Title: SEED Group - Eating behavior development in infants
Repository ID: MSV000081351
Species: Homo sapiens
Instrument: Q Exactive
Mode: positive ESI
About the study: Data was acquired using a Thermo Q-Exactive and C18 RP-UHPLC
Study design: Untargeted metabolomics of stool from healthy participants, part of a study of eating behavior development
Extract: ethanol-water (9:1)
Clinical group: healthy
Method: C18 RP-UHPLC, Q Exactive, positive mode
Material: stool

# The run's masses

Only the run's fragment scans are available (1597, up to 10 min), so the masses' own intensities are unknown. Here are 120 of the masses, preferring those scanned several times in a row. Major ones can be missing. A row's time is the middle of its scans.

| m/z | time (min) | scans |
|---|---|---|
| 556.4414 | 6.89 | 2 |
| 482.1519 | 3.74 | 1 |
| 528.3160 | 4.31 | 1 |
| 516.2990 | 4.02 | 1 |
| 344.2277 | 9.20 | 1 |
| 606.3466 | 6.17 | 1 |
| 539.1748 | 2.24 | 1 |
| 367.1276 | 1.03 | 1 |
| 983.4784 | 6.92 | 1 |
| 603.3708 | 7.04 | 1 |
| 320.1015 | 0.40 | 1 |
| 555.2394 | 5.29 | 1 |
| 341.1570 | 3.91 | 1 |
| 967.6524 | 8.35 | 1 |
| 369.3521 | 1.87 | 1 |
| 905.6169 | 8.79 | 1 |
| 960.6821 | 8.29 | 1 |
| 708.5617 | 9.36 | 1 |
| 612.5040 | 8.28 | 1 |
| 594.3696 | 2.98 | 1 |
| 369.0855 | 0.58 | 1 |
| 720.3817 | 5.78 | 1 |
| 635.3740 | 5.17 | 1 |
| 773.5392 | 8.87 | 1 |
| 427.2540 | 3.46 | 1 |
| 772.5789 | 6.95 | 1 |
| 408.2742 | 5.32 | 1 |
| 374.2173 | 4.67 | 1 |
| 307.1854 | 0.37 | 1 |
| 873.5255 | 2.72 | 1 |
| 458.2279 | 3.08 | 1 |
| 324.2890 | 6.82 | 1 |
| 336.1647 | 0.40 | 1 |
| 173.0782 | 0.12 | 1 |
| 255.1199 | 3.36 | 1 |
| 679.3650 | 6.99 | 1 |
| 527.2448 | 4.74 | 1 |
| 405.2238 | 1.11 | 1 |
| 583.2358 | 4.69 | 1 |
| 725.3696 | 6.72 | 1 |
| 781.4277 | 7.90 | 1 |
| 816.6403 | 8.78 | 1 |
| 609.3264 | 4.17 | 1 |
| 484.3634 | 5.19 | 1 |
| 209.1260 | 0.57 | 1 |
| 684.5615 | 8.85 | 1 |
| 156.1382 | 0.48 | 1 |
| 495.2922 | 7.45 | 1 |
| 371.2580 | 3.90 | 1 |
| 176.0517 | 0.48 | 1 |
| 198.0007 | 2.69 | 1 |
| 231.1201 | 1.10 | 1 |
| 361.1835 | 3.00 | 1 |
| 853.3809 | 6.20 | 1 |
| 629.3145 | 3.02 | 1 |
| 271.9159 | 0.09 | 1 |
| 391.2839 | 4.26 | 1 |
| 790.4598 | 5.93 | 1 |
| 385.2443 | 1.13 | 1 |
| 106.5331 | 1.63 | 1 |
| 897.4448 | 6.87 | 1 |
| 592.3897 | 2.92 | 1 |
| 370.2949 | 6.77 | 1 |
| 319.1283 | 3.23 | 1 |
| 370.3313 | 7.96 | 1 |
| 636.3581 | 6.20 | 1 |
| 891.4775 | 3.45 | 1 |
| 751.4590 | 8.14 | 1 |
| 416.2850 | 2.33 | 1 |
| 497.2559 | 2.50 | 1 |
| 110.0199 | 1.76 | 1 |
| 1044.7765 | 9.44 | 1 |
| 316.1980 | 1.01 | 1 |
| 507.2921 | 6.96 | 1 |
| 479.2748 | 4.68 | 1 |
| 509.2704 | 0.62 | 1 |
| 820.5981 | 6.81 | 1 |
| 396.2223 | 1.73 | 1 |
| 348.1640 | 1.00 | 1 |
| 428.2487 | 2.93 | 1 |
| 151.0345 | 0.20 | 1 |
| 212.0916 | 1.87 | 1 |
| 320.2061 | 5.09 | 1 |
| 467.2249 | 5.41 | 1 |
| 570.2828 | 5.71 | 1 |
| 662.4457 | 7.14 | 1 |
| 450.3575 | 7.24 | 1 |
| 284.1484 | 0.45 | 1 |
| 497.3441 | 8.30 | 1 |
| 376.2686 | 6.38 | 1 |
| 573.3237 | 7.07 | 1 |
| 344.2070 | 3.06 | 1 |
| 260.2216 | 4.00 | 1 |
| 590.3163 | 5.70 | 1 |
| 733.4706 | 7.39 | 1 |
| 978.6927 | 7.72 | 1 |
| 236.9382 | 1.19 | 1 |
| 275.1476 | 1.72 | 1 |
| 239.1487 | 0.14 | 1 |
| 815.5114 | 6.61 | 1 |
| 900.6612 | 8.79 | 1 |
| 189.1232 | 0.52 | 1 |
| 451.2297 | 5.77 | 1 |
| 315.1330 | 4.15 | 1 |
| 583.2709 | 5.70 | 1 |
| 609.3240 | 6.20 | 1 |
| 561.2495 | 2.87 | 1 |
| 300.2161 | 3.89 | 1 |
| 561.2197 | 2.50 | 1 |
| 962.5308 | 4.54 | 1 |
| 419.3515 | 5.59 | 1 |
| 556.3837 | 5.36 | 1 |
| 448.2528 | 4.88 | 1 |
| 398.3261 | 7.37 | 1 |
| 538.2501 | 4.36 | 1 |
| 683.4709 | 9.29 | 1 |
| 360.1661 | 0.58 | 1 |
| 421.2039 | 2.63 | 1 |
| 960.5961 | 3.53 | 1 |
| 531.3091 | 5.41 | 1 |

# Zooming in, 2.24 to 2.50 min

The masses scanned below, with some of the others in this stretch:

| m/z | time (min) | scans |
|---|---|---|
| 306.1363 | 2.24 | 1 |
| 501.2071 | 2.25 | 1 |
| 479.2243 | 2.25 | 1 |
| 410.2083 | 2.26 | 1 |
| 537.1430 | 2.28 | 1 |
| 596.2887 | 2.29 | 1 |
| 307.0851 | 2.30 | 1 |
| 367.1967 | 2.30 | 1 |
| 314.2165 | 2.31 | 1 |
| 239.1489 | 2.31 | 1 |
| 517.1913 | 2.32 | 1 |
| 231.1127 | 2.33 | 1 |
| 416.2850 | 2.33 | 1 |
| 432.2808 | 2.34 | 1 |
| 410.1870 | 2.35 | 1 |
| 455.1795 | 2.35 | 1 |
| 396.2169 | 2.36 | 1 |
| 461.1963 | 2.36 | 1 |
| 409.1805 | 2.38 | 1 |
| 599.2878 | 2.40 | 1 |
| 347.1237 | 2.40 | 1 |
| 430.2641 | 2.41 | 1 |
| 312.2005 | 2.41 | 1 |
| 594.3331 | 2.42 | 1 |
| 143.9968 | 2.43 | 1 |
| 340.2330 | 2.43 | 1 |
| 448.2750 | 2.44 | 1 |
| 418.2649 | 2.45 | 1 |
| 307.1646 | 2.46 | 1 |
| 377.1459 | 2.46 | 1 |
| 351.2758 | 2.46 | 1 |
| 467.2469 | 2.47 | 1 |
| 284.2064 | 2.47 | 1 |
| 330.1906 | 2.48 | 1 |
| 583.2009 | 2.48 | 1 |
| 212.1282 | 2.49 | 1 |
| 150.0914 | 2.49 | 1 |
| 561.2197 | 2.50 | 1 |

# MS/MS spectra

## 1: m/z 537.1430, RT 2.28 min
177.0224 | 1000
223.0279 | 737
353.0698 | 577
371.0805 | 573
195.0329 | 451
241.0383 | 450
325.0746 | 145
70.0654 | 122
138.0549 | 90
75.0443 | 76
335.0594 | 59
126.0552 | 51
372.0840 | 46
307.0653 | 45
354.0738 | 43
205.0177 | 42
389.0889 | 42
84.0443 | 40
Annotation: Small ions: 138.0549 C7H8NO2+, 126.0552 C6H8NO2+, 75.0443 C3H7O2+, 70.0654 C4H8N+.

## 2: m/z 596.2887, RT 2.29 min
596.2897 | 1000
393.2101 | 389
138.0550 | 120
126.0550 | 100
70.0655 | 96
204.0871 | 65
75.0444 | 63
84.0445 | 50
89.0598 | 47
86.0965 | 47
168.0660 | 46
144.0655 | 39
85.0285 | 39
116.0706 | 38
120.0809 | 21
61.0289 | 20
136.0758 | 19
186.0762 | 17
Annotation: Losses from the precursor: C8H13NO5 to 393.2101. Tentative composition C24H47NNaO14+. Another ion of the same compound would help confirm this.

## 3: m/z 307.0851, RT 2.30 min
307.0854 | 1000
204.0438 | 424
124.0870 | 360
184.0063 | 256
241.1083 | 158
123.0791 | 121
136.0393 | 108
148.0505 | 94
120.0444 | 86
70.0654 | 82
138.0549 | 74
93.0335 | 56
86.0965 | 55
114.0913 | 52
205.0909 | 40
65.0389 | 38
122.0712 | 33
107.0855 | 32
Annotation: Likely Cc1cc(C)nc(NS(=O)(=O)c2ccc(NC=O)cc2)n1 (C13H14N4O3S, [M+H]+).
Candidates for C13H14N4O3S [M+H]+, with the chance of each: Cc1cc(C)nc(NS(=O)(=O)c2ccc(NC=O)cc2)n1 0.72 | none of these 0.28

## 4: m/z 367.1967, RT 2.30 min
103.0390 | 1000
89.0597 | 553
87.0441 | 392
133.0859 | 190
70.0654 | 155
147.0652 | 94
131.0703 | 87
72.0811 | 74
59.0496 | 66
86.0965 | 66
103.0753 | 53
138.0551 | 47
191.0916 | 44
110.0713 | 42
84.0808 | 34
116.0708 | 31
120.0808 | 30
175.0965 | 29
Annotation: Small ions: 147.0652 C6H11O4+, 103.0390 C4H7O3+, 89.0597 C4H9O2+, 87.0441 C4H7O2+, 70.0654 C4H8N+. Commonly read as 89.0597 (polyethylene glycol unit), 70.0654 (proline immonium), though other structures fit. Tentative formulas, best first: C17H27N4O5+ 0.34.

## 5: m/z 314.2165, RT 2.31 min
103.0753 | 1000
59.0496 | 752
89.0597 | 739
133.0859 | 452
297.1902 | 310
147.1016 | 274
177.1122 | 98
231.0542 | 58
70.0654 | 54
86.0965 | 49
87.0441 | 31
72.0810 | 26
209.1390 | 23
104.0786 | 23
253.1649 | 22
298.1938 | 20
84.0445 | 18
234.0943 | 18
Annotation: Losses from the precursor: NH3 to 297.1902. Likely hexaethylene glycol monomethyl ether, COCCOCCOCCOCCOCCOCCO (C13H28O7, [M+NH4]+).
Candidates for C13H28O7 [M+NH4]+, with the chance of each: hexaethylene glycol monomethyl ether, COCCOCCOCCOCCOCCOCCO 0.78 | none of these 0.22

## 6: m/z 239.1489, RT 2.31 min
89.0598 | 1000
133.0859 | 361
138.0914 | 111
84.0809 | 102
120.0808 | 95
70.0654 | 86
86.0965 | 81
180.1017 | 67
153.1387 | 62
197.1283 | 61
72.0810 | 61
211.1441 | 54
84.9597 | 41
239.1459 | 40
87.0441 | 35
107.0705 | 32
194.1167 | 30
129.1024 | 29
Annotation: Small ions: 138.0914 C8H12NO+, 120.0808 C8H10N+, 89.0598 C4H9O2+, 84.0809 C5H10N+, 70.0654 C4H8N+. Commonly read as 89.0598 (polyethylene glycol unit), though other structures fit.

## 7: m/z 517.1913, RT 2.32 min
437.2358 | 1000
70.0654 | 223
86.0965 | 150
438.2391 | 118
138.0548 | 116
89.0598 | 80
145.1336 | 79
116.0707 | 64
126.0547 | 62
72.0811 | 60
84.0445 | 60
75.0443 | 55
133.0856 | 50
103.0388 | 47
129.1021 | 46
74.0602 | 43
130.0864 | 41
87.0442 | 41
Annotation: Losses from the precursor: SO3 to 437.2358. Small ions: 145.1336 C7H17N2O+, 138.0548 C7H8NO2+, 89.0598 C4H9O2+, 86.0965 C5H12N+, 70.0654 C4H8N+. Commonly read as 70.0654 (proline immonium), though other structures fit.

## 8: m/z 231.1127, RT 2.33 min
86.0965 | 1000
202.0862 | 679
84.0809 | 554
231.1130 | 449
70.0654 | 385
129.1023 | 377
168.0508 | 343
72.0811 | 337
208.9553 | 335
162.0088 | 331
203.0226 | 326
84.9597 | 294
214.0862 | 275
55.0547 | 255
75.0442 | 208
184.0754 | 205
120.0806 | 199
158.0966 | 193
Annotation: Losses from the precursor: NH3 to 214.0862. Tentative composition C13H15N2O2+.

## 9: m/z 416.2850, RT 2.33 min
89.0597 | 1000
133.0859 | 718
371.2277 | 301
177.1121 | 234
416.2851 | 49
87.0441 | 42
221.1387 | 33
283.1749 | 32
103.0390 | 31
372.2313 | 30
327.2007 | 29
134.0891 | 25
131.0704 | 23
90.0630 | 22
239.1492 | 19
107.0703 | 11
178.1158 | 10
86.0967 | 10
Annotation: Losses from the precursor: C2H7N to 371.2277. C18H42NO9+; most likely C18H38O9 as [M+NH4]+. No structure assigned.
Candidates for C18H38O9 [M+NH4]+, with the chance of each: 3,6,9,12,15,18,21,24-octaoxahexacosan-1-ol, CCOCCOCCOCCOCCOCCOCCOCCOCCO 0.41 | none of these 0.59

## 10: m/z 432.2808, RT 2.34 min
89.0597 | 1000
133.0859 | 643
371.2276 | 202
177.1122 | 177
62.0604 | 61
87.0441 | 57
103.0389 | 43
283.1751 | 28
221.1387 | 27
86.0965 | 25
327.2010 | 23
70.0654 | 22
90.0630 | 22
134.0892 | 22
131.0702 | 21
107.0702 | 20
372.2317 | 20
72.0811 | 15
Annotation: Likely Nonaethylene glycol, OCCOCCOCCOCCOCCOCCOCCOCCOCCO (C18H38O10, [M+NH4]+).
Candidates for C18H38O10 [M+NH4]+, with the chance of each: Nonaethylene glycol, OCCOCCOCCOCCOCCOCCOCCOCCOCCO 0.86 | none of these 0.14

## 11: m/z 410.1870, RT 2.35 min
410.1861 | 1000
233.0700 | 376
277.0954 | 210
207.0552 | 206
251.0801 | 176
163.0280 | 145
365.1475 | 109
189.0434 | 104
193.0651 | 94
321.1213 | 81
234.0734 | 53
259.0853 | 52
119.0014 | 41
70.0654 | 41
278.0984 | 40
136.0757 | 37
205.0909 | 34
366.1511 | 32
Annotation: Small ions: 136.0757 C8H10NO+, 70.0654 C4H8N+.

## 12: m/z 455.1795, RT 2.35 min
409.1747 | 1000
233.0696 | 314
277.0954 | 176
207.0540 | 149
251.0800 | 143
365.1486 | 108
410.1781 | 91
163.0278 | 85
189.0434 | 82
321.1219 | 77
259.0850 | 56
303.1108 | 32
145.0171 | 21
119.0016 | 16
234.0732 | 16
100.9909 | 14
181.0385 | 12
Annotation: Reads as metal adduct ion.

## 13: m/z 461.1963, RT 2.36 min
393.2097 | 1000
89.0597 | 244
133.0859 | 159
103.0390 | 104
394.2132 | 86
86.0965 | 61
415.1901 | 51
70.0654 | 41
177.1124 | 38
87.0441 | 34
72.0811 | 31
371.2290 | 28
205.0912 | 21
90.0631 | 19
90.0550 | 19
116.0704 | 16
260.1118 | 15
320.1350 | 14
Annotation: Small ions: 103.0390 C4H7O3+, 89.0597 C4H9O2+, 86.0965 C5H12N+. Commonly read as 89.0597 (polyethylene glycol unit), though other structures fit.

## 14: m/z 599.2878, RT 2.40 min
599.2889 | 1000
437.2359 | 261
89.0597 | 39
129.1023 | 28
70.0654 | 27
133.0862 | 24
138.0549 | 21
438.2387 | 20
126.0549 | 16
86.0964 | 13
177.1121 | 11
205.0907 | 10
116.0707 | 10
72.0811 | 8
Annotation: Losses from the precursor: C6H10O5 to 437.2359. Small ions: 138.0549 C7H8NO2+, 129.1023 C6H13N2O+, 126.0549 C6H8NO2+, 89.0597 C4H9O2+, 70.0654 C4H8N+. Commonly read as 89.0597 (polyethylene glycol unit), though other structures fit.

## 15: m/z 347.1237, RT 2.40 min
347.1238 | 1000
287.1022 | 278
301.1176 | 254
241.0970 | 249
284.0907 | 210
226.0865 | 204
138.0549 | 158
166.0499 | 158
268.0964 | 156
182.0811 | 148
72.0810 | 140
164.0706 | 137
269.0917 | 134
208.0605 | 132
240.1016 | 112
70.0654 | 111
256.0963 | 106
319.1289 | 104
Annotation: C17H19N2O6+; most likely C17H18N2O6 as [M+H]+. No structure assigned.

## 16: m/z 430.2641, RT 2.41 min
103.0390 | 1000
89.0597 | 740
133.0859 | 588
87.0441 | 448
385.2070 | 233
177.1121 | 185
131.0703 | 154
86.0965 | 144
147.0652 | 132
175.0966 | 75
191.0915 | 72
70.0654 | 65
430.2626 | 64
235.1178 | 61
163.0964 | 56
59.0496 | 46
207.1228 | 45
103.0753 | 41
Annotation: Losses from the precursor: C2H7N to 385.2070. [M+NH4]+ of C18H36O10; best candidate, uncertain: CCOC(=O)COCCOCCOCCOCCOCCOCCOCCO.
Candidates for C18H36O10 [M+NH4]+, with the chance of each: CCOC(=O)COCCOCCOCCOCCOCCOCCOCCO 0.68 | COC(=O)CCOCCOCCOCCOCCOCCOCCOCCO 0.05 | none of these 0.27

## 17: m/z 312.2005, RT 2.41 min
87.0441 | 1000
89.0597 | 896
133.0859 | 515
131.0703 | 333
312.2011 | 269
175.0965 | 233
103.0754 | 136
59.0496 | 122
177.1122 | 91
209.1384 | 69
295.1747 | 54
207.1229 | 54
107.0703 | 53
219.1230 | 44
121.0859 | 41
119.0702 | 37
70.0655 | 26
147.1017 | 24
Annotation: C13H30NO7+; most likely C13H26O7 as [M+NH4]+. No structure assigned.
Candidates for C13H26O7 [M+NH4]+, with the chance of each: COCCOCCOCCOCCOCCC(=O)OC 0.29 | OCCOCCOCCOCCOCCOCC1CO1 0.04 | COCCOCCOCCOCCOCCOCC=O 0.04 | none of these 0.63

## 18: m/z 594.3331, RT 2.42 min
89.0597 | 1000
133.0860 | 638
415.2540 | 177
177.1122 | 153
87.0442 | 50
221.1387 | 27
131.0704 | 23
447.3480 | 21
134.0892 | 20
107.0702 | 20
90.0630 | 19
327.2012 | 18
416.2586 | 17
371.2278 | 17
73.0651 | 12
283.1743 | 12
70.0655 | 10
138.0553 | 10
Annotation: C24H52NO15+; most likely C24H48O15 as [M+NH4]+. No structure assigned.
Candidates for C24H48O15 [M+NH4]+, with the chance of each: OCCOCCOCCOCCOCCOCCOCCOCCOCCOC1OC(CO)C(O)C(O)C1O (in silico) 0.21 | none of these 0.79

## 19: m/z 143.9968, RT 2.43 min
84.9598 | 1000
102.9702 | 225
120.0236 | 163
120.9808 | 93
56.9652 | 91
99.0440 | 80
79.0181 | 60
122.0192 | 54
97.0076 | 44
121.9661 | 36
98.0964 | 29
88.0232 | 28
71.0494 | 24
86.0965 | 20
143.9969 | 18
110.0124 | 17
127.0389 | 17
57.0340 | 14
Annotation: Reads as inorganic or metal-containing ion. A better scan would help confirm this.

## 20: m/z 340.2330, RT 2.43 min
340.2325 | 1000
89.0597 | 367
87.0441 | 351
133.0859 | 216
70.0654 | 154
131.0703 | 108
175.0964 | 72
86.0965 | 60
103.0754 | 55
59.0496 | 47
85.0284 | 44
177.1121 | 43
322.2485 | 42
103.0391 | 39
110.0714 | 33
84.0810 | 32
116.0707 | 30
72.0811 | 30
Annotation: Tentative composition C15H34NO7+. Another ion of the same compound would help confirm this.

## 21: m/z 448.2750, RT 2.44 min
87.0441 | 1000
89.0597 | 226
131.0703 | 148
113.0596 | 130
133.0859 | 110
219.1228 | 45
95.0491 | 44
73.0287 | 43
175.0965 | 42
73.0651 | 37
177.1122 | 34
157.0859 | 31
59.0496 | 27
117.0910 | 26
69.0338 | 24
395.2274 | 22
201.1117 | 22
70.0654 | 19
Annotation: Tentative composition C18H42NO11+.

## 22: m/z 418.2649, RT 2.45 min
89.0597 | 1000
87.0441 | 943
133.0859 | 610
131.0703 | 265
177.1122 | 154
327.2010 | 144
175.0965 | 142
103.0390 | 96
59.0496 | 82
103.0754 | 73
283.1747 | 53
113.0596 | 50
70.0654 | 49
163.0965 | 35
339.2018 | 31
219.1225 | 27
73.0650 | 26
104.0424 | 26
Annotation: Losses from the precursor: C3H9NO2 to 327.2010. C17H40NO10+; most likely C17H36O10 as [M+NH4]+. No structure assigned.

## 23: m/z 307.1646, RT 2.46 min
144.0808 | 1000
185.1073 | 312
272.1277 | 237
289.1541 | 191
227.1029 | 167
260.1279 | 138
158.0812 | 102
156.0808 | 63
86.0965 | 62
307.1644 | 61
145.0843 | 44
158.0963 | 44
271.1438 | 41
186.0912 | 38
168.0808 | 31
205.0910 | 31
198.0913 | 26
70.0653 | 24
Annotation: Losses from the precursor: H2O to 289.1541, H2O + NH3 to 272.1277. Tentative composition C16H23N2O4+. A better scan would help confirm this.

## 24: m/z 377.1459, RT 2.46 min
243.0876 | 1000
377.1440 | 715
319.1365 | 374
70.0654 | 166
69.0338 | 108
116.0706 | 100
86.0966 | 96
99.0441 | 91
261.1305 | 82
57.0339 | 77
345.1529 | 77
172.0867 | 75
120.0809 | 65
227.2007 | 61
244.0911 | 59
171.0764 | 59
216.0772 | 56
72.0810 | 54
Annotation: Likely Riboflavin, Cc1cc2nc3c(=O)[nH]c(=O)nc-3n(CC(O)C(O)C(O)CO)c2cc1C (C17H20N4O6, [M+H]+).
Candidates for C17H20N4O6 [M+H]+, with the chance of each: Riboflavin, Cc1cc2nc3c(=O)[nH]c(=O)nc-3n(CC(O)C(O)C(O)CO)c2cc1C 0.74 | Cc1cc2nc(-c3nnco3)c(=O)n(CC(O)C(O)C(O)CO)c2cc1C 0.07 | Cc1cc2nc3[nH]c(=O)n(CC(O)C(O)C(O)CO)c(=O)c3nc2cc1C 0.07 | Cc1cccc2c1nc1c(=O)n(C)c(=O)nc-1n2CC(O)C(O)C(O)CO 0.06 | none of these 0.06

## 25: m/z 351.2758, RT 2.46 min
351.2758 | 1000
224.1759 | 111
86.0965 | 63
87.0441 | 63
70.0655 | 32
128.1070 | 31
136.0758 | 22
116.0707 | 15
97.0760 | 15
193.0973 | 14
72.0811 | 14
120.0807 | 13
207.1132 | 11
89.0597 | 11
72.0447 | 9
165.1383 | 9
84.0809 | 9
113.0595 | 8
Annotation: Small ions: 136.0758 C8H10NO+, 128.1070 C7H14NO+, 87.0441 C4H7O2+, 86.0965 C5H12N+, 70.0655 C4H8N+. Commonly read as 136.0758 (tyrosine immonium), 86.0965 (leucine or isoleucine immonium), 70.0655 (proline immonium), though other structures fit. Tentative formulas, best first: C19H35N4O2+ 0.10.

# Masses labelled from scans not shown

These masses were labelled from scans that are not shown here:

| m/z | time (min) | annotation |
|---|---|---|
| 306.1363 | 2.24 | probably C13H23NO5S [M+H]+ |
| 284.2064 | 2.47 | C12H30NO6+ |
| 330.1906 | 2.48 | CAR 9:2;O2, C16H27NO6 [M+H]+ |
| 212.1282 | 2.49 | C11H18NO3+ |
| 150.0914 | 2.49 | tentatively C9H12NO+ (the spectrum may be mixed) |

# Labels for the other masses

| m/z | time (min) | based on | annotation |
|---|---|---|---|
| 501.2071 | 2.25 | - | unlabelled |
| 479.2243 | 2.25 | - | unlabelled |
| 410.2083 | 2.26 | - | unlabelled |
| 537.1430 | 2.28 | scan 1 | unlabelled |
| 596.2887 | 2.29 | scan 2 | tentatively C24H47NNaO14+ |
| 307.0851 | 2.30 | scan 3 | likely Cc1cc(C)nc(NS(=O)(=O)c2ccc(NC=O)cc2)n1, C13H14N4O3S [M+H]+ |
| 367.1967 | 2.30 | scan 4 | unlabelled |
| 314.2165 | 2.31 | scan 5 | likely hexaethylene glycol monomethyl ether, C13H28O7 [M+NH4]+, usually a lab contaminant |
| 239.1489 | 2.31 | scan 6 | unlabelled |
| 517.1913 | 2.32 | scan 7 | unlabelled |
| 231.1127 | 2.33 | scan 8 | tentatively C13H15N2O2+ |
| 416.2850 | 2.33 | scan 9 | probably C18H38O9 [M+NH4]+ |
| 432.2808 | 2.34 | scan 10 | likely Nonaethylene glycol, C18H38O10 [M+NH4]+, usually a lab contaminant |
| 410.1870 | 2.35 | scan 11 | unlabelled |
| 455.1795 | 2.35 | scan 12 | probably a metal adduct ion |
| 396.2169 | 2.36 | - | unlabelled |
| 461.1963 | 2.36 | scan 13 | unlabelled |
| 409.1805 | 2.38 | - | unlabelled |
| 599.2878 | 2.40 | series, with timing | probably [M+Na]+ of the molecule that gives 594.3331 (C24H48O15), in a PEG-type series, so probably a contaminant |
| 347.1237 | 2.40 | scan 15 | probably C17H18N2O6 [M+H]+ |
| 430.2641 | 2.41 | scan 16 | tentatively CCOC(=O)COCCOCCOCCOCCOCCOCCOCCO, C18H36O10 [M+NH4]+, usually a lab contaminant |
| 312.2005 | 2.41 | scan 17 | probably C13H26O7 [M+NH4]+ |
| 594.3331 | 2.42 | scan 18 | probably C24H48O15 [M+NH4]+, in a PEG-type series, so probably a contaminant |
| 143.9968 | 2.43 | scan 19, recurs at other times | probably an inorganic or metal-containing ion (perhaps background, or a peak's tail) |
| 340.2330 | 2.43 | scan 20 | tentatively C15H34NO7+ |
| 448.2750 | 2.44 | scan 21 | tentatively C18H42NO11+ |
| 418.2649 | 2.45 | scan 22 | probably C17H36O10 [M+NH4]+, in a PEG-type series, so probably a contaminant |
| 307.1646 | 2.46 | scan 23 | tentatively C16H23N2O4+ |
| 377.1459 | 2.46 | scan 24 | likely Riboflavin, C17H20N4O6 [M+H]+ |
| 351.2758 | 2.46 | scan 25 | unlabelled |
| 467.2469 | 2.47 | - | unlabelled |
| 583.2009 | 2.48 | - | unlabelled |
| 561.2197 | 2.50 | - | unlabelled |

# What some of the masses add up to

- At 2.42 min, 2 masses probably come from one molecule, C24H48O15, in a PEG-type series, so probably a contaminant: 594.3331 [M+NH4]+ and 599.2878 [M+Na]+.